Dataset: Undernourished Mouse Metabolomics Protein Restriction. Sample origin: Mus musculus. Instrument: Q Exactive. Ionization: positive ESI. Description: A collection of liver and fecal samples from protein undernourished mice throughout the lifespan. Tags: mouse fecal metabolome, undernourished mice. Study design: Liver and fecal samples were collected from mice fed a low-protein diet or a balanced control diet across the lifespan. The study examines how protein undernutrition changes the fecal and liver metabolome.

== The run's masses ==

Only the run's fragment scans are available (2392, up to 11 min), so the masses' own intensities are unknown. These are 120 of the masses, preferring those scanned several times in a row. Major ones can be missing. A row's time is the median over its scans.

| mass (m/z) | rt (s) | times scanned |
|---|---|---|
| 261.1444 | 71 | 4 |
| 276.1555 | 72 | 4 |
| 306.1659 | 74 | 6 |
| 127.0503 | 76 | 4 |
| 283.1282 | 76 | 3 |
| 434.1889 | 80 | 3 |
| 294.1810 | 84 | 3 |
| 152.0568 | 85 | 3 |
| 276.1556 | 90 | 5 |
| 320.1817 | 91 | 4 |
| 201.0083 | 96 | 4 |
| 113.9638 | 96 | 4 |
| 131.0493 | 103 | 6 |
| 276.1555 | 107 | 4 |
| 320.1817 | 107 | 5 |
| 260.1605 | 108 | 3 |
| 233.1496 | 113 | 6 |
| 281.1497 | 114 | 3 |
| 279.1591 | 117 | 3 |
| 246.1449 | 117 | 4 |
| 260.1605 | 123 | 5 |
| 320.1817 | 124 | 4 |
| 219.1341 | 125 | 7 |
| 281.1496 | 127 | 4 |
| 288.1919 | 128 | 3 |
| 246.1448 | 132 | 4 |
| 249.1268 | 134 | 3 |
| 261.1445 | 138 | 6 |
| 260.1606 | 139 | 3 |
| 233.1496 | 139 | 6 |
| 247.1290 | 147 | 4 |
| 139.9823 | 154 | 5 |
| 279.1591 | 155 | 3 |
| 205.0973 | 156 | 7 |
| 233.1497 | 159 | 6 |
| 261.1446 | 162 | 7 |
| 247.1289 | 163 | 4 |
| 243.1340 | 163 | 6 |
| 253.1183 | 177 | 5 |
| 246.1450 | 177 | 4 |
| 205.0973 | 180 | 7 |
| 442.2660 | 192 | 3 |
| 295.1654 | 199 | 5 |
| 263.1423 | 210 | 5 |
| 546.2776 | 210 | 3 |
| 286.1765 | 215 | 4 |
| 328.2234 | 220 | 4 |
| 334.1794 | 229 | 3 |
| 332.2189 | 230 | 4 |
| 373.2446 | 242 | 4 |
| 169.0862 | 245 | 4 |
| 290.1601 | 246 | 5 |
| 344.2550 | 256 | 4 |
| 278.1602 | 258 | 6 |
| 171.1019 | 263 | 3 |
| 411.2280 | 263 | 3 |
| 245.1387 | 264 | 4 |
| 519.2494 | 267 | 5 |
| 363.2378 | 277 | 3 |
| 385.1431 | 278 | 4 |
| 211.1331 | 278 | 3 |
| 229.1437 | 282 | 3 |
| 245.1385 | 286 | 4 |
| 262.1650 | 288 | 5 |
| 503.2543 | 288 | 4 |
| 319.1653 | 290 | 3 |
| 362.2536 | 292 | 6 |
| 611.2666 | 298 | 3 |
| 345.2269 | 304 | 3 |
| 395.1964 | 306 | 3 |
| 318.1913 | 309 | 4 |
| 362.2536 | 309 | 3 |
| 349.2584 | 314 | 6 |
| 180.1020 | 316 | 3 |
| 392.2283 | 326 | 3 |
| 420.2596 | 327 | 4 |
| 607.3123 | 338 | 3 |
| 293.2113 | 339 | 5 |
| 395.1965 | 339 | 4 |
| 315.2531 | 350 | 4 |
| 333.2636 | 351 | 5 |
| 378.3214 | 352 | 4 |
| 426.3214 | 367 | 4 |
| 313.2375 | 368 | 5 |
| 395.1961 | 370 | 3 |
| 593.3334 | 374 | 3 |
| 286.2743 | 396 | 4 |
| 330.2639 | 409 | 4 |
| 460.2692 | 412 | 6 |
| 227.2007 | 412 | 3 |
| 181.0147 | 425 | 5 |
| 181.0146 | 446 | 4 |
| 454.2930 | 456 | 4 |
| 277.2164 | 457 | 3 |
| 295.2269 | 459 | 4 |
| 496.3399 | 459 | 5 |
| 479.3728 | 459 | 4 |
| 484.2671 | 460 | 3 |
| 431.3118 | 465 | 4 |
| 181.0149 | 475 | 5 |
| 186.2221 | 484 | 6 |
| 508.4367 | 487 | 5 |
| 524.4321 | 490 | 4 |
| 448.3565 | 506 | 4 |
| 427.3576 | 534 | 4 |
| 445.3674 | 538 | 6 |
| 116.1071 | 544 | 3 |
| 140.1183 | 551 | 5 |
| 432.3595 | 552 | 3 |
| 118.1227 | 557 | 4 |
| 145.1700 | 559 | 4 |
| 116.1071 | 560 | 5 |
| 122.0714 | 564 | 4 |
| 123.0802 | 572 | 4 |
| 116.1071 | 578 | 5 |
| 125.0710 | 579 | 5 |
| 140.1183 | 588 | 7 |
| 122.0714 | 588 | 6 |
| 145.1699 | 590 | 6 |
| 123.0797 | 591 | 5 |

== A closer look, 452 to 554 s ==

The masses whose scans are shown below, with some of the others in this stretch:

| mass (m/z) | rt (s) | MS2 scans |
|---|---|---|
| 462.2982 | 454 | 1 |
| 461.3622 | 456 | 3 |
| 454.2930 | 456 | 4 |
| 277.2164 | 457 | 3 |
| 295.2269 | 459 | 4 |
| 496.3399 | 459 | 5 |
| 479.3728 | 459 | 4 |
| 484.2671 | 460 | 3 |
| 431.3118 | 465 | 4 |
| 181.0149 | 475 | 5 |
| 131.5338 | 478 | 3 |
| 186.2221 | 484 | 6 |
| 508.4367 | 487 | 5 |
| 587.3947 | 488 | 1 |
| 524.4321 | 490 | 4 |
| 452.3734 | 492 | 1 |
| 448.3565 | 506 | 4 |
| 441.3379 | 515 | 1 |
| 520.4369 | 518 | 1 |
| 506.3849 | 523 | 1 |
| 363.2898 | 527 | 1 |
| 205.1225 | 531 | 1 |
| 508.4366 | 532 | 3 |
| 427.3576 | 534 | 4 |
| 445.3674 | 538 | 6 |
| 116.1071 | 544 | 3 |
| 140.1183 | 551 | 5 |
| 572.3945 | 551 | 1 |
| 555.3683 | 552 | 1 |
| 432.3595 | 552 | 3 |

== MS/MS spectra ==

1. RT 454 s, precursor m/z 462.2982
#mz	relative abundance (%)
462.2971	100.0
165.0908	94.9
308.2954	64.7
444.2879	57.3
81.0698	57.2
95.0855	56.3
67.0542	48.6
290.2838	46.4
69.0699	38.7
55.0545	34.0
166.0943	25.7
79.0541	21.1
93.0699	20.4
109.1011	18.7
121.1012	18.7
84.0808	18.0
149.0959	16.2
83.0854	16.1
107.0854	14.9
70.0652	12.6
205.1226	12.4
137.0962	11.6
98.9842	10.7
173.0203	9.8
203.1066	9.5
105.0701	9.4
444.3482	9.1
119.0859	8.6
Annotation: Fragments: 444.2879 C23H43NO5P+, 308.2954 C20H38NO+, 165.0908 C10H13O2+, 81.0698 C6H9+. Formula only (level 4): C23H44NO6P, [M+H]+.

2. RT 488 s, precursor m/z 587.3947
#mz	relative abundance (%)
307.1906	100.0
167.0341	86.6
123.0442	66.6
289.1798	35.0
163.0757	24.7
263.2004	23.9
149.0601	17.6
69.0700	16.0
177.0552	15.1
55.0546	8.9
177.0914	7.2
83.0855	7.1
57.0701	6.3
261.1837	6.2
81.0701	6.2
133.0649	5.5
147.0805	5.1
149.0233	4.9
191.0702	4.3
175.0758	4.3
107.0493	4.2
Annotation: Ion formula C35H55O7+; adduct and structure open. Estimated probability 1.00. Class: Benzene and substituted derivatives.

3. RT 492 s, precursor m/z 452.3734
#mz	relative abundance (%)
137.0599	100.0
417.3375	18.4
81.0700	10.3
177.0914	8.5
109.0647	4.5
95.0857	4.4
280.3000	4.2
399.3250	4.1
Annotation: Ion formula probably C27H50NO4+. Estimated probability 0.71.

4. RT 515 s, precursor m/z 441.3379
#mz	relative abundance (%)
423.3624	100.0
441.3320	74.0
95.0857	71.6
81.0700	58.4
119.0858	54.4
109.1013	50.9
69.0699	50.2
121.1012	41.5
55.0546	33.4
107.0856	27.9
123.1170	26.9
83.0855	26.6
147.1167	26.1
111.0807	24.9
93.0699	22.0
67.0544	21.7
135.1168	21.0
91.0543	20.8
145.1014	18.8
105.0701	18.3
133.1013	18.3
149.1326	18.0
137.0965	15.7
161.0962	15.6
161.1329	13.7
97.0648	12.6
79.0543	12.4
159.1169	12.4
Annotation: By mass alone: 119.0858 C9H11+, 109.1013 C8H13+, 95.0857 C7H11+, 81.0700 C6H9+, 69.0699 C5H9+. Formula: undetermined. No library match.

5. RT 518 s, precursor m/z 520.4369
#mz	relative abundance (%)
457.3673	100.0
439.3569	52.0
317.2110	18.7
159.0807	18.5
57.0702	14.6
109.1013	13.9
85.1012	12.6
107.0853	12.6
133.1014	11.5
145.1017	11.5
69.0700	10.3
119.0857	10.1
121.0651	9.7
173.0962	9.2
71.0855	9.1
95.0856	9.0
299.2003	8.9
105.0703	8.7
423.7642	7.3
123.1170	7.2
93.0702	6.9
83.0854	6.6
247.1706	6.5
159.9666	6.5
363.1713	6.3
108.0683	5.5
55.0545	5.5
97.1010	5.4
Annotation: Ion C32H58NO4+, likely [M+NH4]+ of C32H54O4; structure open. Estimated probability 0.94.
Structure candidates for C32H54O4 [M+NH4]+, most likely first: diethyl 3,5-didecylbenzene-1,2-dicarboxylate, CCCCCCCCCCc1cc(CCCCCCCCCC)c(C(=O)OCC)c(C(=O)OCC)c1 (0.15); not listed (0.85)

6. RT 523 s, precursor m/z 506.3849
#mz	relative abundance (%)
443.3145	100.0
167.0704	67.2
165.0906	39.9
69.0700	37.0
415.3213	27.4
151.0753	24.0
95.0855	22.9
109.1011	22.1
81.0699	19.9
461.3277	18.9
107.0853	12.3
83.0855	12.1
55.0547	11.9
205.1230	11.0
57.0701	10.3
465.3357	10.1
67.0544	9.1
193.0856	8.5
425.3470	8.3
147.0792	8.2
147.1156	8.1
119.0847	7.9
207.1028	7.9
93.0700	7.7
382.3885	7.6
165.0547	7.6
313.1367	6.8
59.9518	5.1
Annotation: Ion formula C30H52NO5+; adduct and structure open. Estimated probability 0.94.

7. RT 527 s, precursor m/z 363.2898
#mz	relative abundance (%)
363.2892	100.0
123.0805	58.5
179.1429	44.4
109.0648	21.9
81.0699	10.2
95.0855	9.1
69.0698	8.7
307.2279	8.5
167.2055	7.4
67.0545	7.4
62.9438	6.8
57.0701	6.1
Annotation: Ion formula C23H39O3+; adduct and structure open. Estimated probability 1.00.

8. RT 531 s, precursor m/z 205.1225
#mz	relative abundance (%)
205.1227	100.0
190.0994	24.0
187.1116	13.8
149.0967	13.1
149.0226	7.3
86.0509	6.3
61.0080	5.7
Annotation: Ion formula C13H17O2+; adduct and structure open. Estimated probability 0.96.
Structure candidates for C13H16O2 [M+H]+, most likely first: 5,5,7,7-tetramethyl-3H-indene-4,6-dione, CC1(C)C(=O)C2=C(C=CC2)C(C)(C)C1=O (0.17); 1-(4-methyl-2-propanoylphenyl)propan-1-one, CCC(=O)c1ccc(C)cc1C(=O)CC (0.05); 2,2,3,5,6-pentamethyl-1-benzofuran-4-one, CC1=C(C)C(=O)C2=C(C)C(C)(C)OC2=C1 (0.05); not listed (0.73)

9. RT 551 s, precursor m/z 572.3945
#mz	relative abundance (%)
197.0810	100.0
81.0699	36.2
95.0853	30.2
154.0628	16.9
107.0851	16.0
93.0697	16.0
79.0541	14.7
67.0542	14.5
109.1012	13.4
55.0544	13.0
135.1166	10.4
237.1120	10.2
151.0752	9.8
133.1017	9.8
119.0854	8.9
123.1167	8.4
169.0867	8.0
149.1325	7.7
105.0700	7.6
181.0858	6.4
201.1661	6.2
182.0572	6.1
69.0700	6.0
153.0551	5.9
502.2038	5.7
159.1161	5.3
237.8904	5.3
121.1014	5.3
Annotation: Fragments: 197.0810 C10H13O4+, 81.0699 C6H9+. Ion formula probably C34H54NO6+. Estimated probability 0.85.

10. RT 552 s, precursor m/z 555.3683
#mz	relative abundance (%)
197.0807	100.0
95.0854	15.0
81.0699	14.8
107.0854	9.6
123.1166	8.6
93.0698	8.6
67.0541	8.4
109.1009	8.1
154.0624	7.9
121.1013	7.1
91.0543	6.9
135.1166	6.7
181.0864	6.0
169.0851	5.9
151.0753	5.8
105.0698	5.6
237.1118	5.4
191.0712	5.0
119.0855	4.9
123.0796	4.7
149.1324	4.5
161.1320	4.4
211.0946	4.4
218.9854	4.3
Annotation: Fragments: 197.0807 C10H13O4+, 95.0854 C7H11+, 81.0699 C6H9+. Ion formula C34H51O6+; adduct and structure open. Estimated probability 0.94.

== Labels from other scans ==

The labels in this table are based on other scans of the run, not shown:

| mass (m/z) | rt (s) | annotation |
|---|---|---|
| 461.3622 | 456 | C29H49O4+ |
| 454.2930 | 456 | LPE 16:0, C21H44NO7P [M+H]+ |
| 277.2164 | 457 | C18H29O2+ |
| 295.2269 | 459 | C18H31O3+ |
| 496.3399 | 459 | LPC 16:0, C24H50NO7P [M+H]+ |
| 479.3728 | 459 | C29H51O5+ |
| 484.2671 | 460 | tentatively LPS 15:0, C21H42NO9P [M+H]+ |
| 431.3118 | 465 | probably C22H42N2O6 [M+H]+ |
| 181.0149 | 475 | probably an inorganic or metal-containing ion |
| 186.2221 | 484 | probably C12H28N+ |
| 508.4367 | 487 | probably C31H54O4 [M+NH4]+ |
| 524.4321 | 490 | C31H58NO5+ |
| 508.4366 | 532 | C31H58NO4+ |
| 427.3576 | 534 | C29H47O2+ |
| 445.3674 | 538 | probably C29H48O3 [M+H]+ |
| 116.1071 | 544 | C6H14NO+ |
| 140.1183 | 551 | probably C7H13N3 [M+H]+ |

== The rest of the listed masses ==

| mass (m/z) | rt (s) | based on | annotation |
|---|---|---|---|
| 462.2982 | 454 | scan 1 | probably C23H44NO6P [M+H]+ |
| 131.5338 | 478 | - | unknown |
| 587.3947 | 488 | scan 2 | C35H55O7+ |
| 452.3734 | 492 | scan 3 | tentatively C27H50NO4+ |
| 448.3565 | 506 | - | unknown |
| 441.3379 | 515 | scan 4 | unknown |
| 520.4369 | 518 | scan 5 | probably C32H54O4 [M+NH4]+ |
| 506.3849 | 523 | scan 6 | C30H52NO5+ |
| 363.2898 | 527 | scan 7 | C23H39O3+ |
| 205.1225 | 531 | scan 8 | C13H17O2+ |
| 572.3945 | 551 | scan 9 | tentatively C34H54NO6+ |
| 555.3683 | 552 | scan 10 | C34H51O6+ |
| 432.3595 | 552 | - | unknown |